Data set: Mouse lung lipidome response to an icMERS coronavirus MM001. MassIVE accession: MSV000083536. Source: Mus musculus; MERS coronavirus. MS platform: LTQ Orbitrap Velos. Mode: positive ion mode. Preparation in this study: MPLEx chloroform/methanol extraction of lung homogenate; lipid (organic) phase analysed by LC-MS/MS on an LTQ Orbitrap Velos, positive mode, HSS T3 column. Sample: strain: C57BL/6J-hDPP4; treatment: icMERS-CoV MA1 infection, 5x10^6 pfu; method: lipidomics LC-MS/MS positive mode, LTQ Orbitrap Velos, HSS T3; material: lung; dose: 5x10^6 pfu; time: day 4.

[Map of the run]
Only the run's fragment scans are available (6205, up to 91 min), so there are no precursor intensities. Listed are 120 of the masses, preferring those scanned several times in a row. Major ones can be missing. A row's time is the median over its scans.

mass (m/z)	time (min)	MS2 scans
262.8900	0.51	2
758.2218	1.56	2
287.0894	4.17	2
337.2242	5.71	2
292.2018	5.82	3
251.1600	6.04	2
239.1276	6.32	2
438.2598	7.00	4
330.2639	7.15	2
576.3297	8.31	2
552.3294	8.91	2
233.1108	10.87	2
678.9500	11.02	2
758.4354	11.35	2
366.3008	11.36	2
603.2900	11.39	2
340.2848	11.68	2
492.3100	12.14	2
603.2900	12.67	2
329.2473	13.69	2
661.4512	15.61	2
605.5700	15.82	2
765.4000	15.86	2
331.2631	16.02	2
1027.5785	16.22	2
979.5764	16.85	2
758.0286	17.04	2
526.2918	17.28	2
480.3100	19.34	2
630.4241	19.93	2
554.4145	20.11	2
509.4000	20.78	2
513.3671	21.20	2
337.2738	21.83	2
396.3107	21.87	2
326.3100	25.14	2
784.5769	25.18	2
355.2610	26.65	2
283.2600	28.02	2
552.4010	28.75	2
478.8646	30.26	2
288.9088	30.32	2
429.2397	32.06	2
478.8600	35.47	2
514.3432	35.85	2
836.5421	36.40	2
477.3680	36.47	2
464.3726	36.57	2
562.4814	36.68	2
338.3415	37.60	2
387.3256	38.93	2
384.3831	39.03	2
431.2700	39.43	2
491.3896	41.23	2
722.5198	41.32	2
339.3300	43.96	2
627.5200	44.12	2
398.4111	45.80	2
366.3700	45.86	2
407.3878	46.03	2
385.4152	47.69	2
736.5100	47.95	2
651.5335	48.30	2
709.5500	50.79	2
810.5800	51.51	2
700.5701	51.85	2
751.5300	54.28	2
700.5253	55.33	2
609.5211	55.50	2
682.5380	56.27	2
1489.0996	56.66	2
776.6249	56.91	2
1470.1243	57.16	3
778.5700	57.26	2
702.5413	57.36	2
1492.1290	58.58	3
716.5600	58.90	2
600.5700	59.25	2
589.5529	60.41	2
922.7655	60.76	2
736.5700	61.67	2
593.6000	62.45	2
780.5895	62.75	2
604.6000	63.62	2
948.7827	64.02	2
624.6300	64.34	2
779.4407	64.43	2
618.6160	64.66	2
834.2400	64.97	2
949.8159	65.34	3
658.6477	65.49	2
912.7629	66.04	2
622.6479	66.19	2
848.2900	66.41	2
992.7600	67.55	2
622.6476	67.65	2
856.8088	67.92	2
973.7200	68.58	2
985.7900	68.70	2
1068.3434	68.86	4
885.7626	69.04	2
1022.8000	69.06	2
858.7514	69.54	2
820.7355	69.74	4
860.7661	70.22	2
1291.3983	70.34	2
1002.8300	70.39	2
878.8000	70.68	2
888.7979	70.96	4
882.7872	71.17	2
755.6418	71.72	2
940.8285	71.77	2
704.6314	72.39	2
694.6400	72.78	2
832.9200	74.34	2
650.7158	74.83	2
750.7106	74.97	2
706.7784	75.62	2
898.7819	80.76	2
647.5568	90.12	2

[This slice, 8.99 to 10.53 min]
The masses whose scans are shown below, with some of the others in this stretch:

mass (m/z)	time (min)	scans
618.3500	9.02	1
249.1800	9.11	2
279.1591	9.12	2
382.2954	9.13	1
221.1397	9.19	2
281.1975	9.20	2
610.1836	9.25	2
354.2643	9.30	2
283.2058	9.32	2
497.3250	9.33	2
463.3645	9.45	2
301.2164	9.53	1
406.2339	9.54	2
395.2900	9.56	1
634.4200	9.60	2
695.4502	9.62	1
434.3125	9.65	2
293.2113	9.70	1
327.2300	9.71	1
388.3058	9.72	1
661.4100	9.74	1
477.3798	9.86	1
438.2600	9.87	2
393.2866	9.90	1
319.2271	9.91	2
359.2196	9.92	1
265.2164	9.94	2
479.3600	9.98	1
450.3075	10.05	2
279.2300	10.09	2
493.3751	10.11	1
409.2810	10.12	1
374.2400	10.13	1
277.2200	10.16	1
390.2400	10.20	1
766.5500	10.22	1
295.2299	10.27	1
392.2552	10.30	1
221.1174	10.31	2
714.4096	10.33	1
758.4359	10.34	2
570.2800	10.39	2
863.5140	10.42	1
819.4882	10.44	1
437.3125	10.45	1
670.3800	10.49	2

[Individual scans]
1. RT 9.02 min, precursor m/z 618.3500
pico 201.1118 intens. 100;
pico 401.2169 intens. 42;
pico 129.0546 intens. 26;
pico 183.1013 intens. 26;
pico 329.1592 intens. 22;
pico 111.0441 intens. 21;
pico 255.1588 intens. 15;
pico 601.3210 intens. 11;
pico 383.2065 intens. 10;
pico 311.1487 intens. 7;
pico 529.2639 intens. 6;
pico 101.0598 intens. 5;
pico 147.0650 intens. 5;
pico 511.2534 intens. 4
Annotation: [M+NH4]+ of C30H48O12: (AA-BD)3 cyclic, O=C1CCCCC(=O)OCCCCOC(=O)CCCCC(=O)OCCCCOC(=O)CCCCC(=O)OCCCCO1, or an isomer much like it.
Peaks: 101.0598 C5H9O2+ | 111.0441 C6H7O2+ | 129.0546 C6H9O3+ | 147.0650 C6H11O4+ | 183.1013 C10H15O3+ | 201.1118 C10H17O4+ | 255.1588 C14H23O4+ | 311.1487 C16H23O6+ | 329.1592 C16H25O7+ | 383.2065 C20H31O7+ | 401.2169 C20H33O8+ | 529.2639 C26H41O11+ (loss of C4H11NO) | 601.3210 C30H49O12+ (loss of NH3)
Structure candidates for C30H48O12 [M+NH4]+, most likely first: (AA-BD)3 cyclic, O=C1CCCCC(=O)OCCCCOC(=O)CCCCC(=O)OCCCCOC(=O)CCCCC(=O)OCCCCO1 (0.49) | none of these (0.51)

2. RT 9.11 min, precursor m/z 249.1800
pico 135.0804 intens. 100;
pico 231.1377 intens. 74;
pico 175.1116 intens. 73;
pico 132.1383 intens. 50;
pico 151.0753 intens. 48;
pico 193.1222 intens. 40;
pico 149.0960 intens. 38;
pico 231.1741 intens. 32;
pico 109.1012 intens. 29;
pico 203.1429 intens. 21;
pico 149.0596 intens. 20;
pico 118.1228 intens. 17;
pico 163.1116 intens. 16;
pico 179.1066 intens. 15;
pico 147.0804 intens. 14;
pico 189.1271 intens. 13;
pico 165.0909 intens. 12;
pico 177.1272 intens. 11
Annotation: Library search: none. No formula scored well. Fragments with one fitting formula: 132.1383 C7H18NO+, 118.1228 C6H16NO+.

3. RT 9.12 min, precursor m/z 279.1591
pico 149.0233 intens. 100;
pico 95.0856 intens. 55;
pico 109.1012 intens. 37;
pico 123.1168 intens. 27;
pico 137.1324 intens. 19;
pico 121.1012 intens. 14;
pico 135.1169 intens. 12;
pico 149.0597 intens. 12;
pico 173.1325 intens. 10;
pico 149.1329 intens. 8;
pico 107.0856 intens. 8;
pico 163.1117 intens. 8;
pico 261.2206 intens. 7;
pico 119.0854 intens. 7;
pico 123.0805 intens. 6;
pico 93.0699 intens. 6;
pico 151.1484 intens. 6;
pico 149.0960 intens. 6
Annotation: C16H23O4+; most likely C16H22O4 as [M+H]+. No structure assigned.
Peaks: 93.0699 C7H9+ (loss of C9H14O4) | 95.0856 C7H11+ (loss of C9H12O4) | 107.0856 C8H11+ (loss of C8H12O4) | 109.1012 C8H13+ (loss of C8H10O4) | 119.0854 C9H11+ (loss of C7H12O4) | 121.1012 C9H13+ (loss of C7H10O4) | 123.0805 C8H11O+ (loss of C8H12O3) | 123.1168 C9H15+ (loss of C7H8O4) | 135.1169 C10H15+ (loss of C6H8O4) | 137.1324 C10H17+ (loss of C6H6O4) | 149.0233 C8H5O3+ (loss of C8H18O) | 149.0597 C9H9O2+ (loss of C7H14O2) | 149.0960 C10H13O+ (loss of C6H10O3) | 149.1329 C11H17+ (loss of C5H6O4) | 151.1484 C11H19+ (loss of C5H4O4) | 163.1117 C11H15O+ (loss of C5H8O3) | 173.1325 C13H17+ (loss of C3H6O4)

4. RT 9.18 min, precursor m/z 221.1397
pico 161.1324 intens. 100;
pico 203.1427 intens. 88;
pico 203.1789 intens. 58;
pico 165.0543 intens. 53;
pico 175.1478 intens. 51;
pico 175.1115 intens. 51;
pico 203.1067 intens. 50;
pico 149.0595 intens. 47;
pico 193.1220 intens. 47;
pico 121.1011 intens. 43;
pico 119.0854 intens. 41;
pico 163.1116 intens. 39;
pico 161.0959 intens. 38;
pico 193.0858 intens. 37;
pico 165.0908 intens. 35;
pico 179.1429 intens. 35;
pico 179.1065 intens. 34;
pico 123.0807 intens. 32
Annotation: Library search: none. No formula scored well. Fragments with one fitting formula: 161.1324 C12H17+.

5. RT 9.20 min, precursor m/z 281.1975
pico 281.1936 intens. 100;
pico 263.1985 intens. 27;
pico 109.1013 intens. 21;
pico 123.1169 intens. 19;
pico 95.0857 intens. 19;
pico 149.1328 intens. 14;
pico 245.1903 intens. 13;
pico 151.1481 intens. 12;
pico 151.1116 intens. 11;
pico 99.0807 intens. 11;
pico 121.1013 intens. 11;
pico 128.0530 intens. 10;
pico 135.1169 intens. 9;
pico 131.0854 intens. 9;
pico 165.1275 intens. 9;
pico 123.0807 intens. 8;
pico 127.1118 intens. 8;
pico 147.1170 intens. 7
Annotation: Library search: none. No formula scored well. Fragments with one fitting formula: 151.1481 C11H19+, 149.1328 C11H17+, 147.1170 C11H15+, 135.1169 C10H15+, 131.0854 C10H11+, 123.1169 C9H15+, 121.1013 C9H13+, 109.1013 C8H13+, 95.0857 C7H11+.

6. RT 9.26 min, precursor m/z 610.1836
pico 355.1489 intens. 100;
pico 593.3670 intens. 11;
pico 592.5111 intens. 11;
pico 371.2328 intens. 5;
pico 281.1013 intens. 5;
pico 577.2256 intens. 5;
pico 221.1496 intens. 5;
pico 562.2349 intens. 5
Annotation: Reads as siloxane background ion. This scan alone may not settle the call.

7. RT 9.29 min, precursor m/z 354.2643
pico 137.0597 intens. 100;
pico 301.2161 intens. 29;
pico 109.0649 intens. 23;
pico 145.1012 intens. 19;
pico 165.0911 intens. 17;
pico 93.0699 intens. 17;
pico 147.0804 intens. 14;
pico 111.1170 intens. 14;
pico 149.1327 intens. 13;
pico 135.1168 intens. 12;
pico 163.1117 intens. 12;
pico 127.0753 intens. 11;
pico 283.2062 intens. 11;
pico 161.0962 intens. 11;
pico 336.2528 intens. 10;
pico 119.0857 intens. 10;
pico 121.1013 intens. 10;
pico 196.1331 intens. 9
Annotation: Ion formula probably C20H36NO4+.
Peaks: 93.0699 C7H9+ | 109.0649 C7H9O+ | 111.1170 C8H15+ | 119.0857 C9H11+ | 121.1013 C9H13+ | 127.0753 C7H11O2+ | 135.1168 C10H15+ | 137.0597 C8H9O2+ | 145.1012 C11H13+ | 147.0804 C10H11O+ | 149.1327 C11H17+ | 161.0962 C11H13O+ | 163.1117 C11H15O+ (loss of C9H21NO3) | 165.0911 C10H13O2+ (loss of C10H23NO2) | 196.1331 C11H18NO2+ (loss of C9H18O2) | 283.2062 C20H27O+ | 301.2161 C20H29O2+ (loss of 2 H2O + NH3) | 336.2528 C20H34NO3+ (loss of H2O)

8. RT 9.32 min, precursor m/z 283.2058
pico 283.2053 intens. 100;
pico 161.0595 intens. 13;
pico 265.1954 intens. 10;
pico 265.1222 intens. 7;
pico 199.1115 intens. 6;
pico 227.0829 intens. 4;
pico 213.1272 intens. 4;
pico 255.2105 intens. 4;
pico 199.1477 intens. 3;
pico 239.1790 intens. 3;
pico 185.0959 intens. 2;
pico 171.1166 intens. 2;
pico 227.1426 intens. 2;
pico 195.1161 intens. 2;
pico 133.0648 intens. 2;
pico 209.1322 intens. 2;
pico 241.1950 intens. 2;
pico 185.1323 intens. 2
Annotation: Ion formula probably C20H27O+.
Peaks: 133.0648 C9H9O+ (loss of C11H18) | 171.1166 C13H15+ (loss of C7H12O) | 185.0959 C13H13O+ (loss of C7H14) | 185.1323 C14H17+ (loss of C6H10O) | 195.1161 C15H15+ (loss of C5H12O) | 199.1115 C14H15O+ (loss of C6H12) | 199.1477 C15H19+ (loss of C5H8O) | 209.1322 C16H17+ (loss of C4H10O) | 213.1272 C15H17O+ (loss of C5H10) | 227.1426 C16H19O+ (loss of C4H8) | 239.1790 C18H23+ (loss of C2H4O) | 241.1950 C18H25+ (loss of C2H2O) | 255.2105 C19H27+ (loss of CO) | 265.1954 C20H25+ (loss of H2O) | 283.2053 C20H27O+ precursor

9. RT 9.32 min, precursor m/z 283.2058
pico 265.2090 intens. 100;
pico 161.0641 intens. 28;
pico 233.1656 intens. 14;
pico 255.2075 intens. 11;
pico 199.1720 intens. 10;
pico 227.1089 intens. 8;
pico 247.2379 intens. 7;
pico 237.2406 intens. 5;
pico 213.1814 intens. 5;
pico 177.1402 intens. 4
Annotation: Ion formula probably C20H27O+. This scan alone may not settle the call. Much of the strong signal is not assigned to this ion.

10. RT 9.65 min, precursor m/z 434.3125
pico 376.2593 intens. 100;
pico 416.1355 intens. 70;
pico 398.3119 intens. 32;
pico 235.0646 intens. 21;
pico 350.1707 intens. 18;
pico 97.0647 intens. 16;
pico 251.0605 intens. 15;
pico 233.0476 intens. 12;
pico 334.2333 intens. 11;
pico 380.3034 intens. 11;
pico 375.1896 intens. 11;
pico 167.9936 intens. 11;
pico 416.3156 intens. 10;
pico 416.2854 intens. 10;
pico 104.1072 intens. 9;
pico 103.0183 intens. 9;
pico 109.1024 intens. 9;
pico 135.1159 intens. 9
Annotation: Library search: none. No formula scored well. Fragments with one fitting formula: 104.1072 C5H14NO+.

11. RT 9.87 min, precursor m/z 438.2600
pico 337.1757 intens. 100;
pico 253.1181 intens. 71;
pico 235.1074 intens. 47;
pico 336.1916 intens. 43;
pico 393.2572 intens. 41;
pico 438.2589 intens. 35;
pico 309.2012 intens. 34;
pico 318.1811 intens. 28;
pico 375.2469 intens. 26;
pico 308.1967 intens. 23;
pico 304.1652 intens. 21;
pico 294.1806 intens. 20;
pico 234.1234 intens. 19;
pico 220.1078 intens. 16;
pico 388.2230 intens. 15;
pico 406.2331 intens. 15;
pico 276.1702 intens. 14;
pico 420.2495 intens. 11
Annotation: C22H36N3O6+; most likely C22H35N3O6 as [M+H]+. No structure assigned.
Peaks: 220.1078 C11H14N3O2+ | 234.1234 C12H16N3O2+ | 235.1074 C12H15N2O3+ | 253.1181 C12H17N2O4+ (loss of C10H19NO2) | 276.1702 C15H22N3O2+ (loss of C7H14O4) | 294.1806 C15H24N3O3+ (loss of C7H12O3) | 304.1652 C16H22N3O3+ (loss of C6H14O3) | 308.1967 C16H26N3O3+ (loss of C6H10O3) | 309.2012 C13H29N2O6+ (loss of C9H7N) | 318.1811 C17H24N3O3+ (loss of C5H12O3) | 336.1916 C17H26N3O4+ (loss of C5H10O2) | 337.1757 C17H25N2O5+ (loss of C5H11NO) | 388.2230 C21H30N3O4+ | 406.2331 C21H32N3O5+ (loss of CH4O) | 420.2495 C22H34N3O5+ (loss of H2O) | 438.2589 C22H36N3O6+ precursor

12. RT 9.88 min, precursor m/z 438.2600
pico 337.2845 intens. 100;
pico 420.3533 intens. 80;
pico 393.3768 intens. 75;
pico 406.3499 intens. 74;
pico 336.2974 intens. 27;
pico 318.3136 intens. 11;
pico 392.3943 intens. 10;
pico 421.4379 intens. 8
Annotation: Ion formula probably C22H36N3O6+. This scan alone may not settle the call. Much of the strong signal is not assigned to this ion.

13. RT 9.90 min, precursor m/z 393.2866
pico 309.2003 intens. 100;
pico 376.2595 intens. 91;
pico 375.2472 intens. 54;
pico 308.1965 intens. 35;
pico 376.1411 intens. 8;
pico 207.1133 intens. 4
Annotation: Ion formula probably C21H37N4O3+.

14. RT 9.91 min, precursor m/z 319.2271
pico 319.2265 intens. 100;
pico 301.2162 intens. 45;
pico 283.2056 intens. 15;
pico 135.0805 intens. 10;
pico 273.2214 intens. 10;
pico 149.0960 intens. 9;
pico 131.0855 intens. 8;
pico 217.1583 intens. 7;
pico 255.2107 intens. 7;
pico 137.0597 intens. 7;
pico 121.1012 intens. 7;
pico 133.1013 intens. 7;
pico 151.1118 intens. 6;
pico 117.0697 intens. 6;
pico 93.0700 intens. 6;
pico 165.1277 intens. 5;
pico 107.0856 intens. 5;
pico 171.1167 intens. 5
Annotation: Composition C20H31O3+; not identified further.
Peaks: 93.0700 C7H9+ | 107.0856 C8H11+ | 117.0697 C9H9+ | 121.1012 C9H13+ (loss of C11H18O3) | 131.0855 C10H11+ (loss of C10H20O3) | 133.1013 C10H13+ (loss of C10H18O3) | 135.0805 C9H11O+ (loss of C11H20O2) | 137.0597 C8H9O2+ (loss of C12H22O) | 149.0960 C10H13O+ (loss of C10H18O2) | 151.1118 C10H15O+ (loss of C10H16O2) | 165.1277 C11H17O+ (loss of C9H14O2) | 171.1167 C13H15+ (loss of C7H16O3) | 217.1583 C15H21O+ (loss of C5H10O2) | 255.2107 C19H27+ (loss of CH2O2 + H2O) | 273.2214 C19H29O+ (loss of CH2O2) | 283.2056 C20H27O+ (loss of 2 H2O) | 301.2162 C20H29O2+ (loss of H2O) | 319.2265 C20H31O3+ precursor

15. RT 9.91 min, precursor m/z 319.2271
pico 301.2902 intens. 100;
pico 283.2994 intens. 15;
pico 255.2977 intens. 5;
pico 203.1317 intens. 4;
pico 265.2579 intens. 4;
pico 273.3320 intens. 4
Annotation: Composition C20H31O3+; not identified further. This scan alone may not settle the call. Much of the strong signal is not assigned to this ion.

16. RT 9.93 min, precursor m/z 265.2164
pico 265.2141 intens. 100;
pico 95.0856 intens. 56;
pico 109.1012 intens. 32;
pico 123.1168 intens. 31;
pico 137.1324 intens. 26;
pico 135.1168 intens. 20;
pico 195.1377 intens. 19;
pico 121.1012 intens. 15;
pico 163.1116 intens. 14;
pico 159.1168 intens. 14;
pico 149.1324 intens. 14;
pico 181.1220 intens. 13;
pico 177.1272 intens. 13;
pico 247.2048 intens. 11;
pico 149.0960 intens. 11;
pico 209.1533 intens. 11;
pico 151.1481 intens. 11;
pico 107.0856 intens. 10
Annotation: Composition C17H29O2+; not identified further.
Peaks: 95.0856 C7H11+ (loss of C10H18O2) | 107.0856 C8H11+ (loss of C9H18O2) | 109.1012 C8H13+ (loss of C9H16O2) | 121.1012 C9H13+ (loss of C8H16O2) | 123.1168 C9H15+ (loss of C8H14O2) | 135.1168 C10H15+ (loss of C7H14O2) | 137.1324 C10H17+ (loss of C7H12O2) | 149.0960 C10H13O+ (loss of C7H16O) | 149.1324 C11H17+ (loss of C6H12O2) | 151.1481 C11H19+ (loss of C6H10O2) | 163.1116 C11H15O+ (loss of C6H14O) | 177.1272 C12H17O+ (loss of C5H12O) | 181.1220 C11H17O2+ (loss of C6H12) | 195.1377 C12H19O2+ (loss of C5H10) | 209.1533 C13H21O2+ (loss of C4H8) | 247.2048 C17H27O+ (loss of H2O) | 265.2141 C17H29O2+ precursor

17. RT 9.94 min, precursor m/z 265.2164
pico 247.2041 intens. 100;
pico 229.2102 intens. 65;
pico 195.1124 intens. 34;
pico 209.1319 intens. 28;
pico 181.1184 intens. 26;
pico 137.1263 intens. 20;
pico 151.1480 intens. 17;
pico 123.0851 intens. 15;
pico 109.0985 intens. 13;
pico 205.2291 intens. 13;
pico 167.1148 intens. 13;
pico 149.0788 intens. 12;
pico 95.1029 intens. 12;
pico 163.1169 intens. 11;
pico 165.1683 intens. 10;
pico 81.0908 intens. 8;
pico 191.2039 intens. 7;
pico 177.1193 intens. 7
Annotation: Ion formula probably C17H29O2+. Much of the strong signal is not assigned to this ion.

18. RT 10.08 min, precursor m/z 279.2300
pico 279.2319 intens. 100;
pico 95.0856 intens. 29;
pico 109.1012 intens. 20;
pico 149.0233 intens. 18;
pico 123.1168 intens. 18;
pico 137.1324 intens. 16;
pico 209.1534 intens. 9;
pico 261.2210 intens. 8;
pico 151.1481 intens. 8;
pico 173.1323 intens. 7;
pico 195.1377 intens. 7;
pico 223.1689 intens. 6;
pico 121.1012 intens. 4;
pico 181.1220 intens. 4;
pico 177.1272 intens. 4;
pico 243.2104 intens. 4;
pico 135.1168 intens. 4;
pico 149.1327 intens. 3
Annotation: Probably FA 18:3, C18H30O2, as [M+H]+.
Peaks: 95.0856 C7H11+ (loss of C11H20O2) | 109.1012 C8H13+ (loss of C10H18O2) | 121.1012 C9H13+ (loss of C9H18O2) | 123.1168 C9H15+ (loss of C9H16O2) | 135.1168 C10H15+ (loss of C8H16O2) | 137.1324 C10H17+ (loss of C8H14O2) | 149.1327 C11H17+ (loss of C7H14O2) | 151.1481 C11H19+ (loss of C7H12O2) | 177.1272 C12H17O+ (loss of C6H14O) | 181.1220 C11H17O2+ (loss of C7H14) | 195.1377 C12H19O2+ (loss of C6H12) | 209.1534 C13H21O2+ (loss of C5H10) | 223.1689 C14H23O2+ (loss of C4H8) | 243.2104 C18H27+ (loss of 2 H2O) | 261.2210 C18H29O+ (loss of H2O) | 279.2319 C18H31O2+ precursor

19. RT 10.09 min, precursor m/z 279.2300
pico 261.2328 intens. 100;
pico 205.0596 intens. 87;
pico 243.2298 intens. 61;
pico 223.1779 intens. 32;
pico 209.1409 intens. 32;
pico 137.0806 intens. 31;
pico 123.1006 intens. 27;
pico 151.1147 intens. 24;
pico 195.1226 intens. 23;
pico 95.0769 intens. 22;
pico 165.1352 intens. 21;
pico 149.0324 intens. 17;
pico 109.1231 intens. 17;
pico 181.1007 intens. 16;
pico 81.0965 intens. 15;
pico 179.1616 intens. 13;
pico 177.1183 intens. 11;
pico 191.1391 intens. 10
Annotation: Composition C18H31O2+; not identified further. This scan alone may not settle the call. Much of the strong signal is not assigned to this ion.

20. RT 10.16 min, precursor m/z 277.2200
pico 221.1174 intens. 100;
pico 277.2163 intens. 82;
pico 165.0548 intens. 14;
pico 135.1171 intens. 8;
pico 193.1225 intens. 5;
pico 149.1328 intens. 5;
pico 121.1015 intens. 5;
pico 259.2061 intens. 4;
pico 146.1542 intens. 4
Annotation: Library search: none. No formula scored well.

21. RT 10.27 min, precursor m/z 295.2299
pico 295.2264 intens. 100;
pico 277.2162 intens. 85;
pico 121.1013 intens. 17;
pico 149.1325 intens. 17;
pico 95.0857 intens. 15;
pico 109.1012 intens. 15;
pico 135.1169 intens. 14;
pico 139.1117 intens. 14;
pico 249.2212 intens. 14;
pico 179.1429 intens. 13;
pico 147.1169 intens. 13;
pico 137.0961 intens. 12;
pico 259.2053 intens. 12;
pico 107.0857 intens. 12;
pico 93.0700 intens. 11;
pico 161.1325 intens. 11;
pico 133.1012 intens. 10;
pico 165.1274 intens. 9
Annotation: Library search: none. No formula scored well. Fragments with one fitting formula: 95.0857 C7H11+, 93.0700 C7H9+.

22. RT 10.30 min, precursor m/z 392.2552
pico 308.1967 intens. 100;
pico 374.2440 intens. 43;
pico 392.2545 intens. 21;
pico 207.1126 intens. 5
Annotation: C21H34N3O4+; most likely C21H33N3O4 as [M+H]+. No structure assigned.
Peaks: 207.1126 C11H15N2O2+ (loss of C10H19NO2) | 308.1967 C16H26N3O3+ (loss of C5H8O) | 374.2440 C21H32N3O3+ (loss of H2O) | 392.2545 C21H34N3O4+ precursor
Structure candidates for C21H33N3O4 [M+H]+, most likely first: CC(C)(C)C(=O)Nc1cc(NC(=O)C(C)(C)C)c(O)c(NC(=O)C(C)(C)C)c1 (in silico) (0.04) | CC(C)CC(=O)Nc1cc(NC(=O)CC(C)C)c(O)c(NC(=O)CC(C)C)c1 (in silico) (0.04) | CCCCC(=O)Nc1cc(NC(=O)CCCC)c(O)c(NC(=O)CCCC)c1 (in silico) (0.03) | none of these (0.89)

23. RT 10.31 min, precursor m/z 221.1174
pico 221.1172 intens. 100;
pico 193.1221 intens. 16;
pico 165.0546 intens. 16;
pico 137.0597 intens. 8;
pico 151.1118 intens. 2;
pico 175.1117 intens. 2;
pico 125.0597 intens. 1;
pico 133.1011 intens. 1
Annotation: Composition C13H17O3+; not identified further.
Peaks: 125.0597 C7H9O2+ (loss of C6H8O) | 133.1011 C10H13+ (loss of C3H4O3) | 137.0597 C8H9O2+ (loss of C5H8O) | 151.1118 C10H15O+ (loss of C3H2O2) | 165.0546 C9H9O3+ (loss of C4H8) | 175.1117 C12H15O+ (loss of CH2O2) | 193.1221 C12H17O2+ (loss of CO) | 221.1172 C13H17O3+ precursor

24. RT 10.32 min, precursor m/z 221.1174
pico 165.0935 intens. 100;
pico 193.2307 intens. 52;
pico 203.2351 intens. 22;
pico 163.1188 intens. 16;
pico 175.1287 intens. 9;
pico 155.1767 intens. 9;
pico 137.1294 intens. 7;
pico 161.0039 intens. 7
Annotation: Composition C13H17O3+; not identified further. This scan alone may not settle the call. Much of the strong signal is not assigned to this ion.

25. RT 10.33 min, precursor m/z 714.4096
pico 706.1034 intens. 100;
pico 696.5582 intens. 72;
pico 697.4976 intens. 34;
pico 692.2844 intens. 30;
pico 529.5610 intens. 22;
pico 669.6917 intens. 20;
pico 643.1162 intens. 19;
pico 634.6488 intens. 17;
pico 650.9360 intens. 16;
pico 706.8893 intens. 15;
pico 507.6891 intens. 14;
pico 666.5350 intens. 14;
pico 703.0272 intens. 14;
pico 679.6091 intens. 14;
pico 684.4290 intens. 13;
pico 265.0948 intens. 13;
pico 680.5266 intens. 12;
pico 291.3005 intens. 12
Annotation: Ion formula probably C33H64NO13S+. This scan alone may not settle the call. Much of the strong signal is not assigned to this ion.

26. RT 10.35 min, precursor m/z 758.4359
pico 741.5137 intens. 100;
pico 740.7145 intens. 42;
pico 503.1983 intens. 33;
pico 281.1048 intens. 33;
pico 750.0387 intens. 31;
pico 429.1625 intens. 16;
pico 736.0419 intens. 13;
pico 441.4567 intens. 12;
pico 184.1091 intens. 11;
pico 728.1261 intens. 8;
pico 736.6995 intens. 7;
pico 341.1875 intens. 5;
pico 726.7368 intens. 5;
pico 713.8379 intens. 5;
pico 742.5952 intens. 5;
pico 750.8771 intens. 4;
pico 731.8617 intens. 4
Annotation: Reads as siloxane background ion. This scan alone may not settle the call.

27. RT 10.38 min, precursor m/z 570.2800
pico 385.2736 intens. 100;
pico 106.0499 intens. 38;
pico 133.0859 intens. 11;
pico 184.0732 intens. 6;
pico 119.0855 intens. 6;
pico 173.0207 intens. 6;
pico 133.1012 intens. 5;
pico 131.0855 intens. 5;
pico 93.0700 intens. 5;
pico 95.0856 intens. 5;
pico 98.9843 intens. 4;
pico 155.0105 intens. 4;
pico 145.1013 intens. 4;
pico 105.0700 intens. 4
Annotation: Lipid LPS 22:6 (C28H44NO9P, [M+H]+), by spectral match.
Peaks: 93.0700 C7H9+ | 95.0856 C7H11+ | 98.9843 H4O4P+ | 105.0700 C8H9+ | 106.0499 C3H8NO3+ | 119.0855 C9H11+ | 131.0855 C10H11+ | 133.1012 C10H13+ | 145.1013 C11H13+ | 155.0105 C3H8O5P+ | 173.0207 C3H10O6P+

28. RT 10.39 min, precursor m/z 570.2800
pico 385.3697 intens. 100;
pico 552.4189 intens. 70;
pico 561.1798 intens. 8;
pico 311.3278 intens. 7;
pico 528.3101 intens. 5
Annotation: Composition C28H45NO9P+; not identified further. This scan alone may not settle the call. Much of the strong signal is not assigned to this ion.

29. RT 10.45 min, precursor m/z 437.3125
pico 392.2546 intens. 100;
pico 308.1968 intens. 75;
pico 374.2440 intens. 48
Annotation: Ion formula probably C23H41N4O4+.
Peaks: 308.1968 C16H26N3O3+ (loss of C7H15NO) | 374.2440 C21H32N3O3+ | 392.2546 C21H34N3O4+ (loss of C2H7N)

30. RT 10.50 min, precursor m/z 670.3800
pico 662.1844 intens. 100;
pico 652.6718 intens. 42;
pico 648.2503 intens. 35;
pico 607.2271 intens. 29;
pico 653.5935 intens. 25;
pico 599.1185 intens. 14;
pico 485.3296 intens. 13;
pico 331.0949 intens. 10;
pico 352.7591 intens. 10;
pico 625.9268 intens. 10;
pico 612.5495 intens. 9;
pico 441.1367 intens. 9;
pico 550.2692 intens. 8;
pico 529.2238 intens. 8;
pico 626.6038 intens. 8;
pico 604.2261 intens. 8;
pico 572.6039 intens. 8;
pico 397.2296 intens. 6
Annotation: Ion formula probably C31H60NO12S+. This scan alone may not settle the call. Much of the strong signal is not assigned to this ion.

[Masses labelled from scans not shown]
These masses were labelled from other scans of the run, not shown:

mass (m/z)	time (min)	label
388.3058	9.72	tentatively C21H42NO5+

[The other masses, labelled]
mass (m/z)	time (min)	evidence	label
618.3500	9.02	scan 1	(AA-BD)3 cyclic or an isomer, C30H48O12 [M+NH4]+, usually a lab contaminant
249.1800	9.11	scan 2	unknown
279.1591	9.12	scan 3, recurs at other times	probably C16H22O4 [M+H]+ (perhaps background, or a peak's tail)
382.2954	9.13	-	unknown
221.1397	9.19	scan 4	unknown
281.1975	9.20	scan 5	unknown
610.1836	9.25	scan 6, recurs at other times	probably a siloxane background ion (perhaps background, or a peak's tail)
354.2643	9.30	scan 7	tentatively C20H36NO4+
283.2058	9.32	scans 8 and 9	tentatively C20H27O+
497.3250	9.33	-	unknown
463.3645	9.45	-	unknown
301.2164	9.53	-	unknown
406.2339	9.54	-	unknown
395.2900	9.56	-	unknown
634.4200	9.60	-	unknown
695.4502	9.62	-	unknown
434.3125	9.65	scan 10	unknown
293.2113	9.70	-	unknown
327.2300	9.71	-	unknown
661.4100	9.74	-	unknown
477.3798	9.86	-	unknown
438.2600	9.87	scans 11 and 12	probably C22H35N3O6 [M+H]+
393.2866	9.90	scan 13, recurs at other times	tentatively C21H37N4O3+ (perhaps background, or a peak's tail)
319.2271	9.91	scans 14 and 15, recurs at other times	C20H31O3+ (perhaps background, or a peak's tail)
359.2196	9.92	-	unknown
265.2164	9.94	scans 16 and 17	C17H29O2+
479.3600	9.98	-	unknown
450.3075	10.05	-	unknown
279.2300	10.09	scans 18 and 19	likely FA 18:3, C18H30O2 [M+H]+
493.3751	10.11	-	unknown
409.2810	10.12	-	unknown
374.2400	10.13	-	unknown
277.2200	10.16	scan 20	unknown
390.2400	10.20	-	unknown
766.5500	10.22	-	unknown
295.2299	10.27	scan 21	unknown
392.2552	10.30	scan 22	probably C21H33N3O4 [M+H]+
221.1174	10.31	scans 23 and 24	C13H17O3+
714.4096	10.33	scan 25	tentatively C33H64NO13S+ (the spectrum may be mixed), in a PEG-type series, so probably a contaminant
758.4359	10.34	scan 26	probably a siloxane background ion, in a PEG-type series, so probably a contaminant
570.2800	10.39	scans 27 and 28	putatively LPS 22:6, C28H44NO9P [M+H]+
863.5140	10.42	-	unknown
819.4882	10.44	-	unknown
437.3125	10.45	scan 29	tentatively C23H41N4O4+
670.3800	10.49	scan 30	tentatively C31H60NO12S+ (the spectrum may be mixed), in a PEG-type series, so probably a contaminant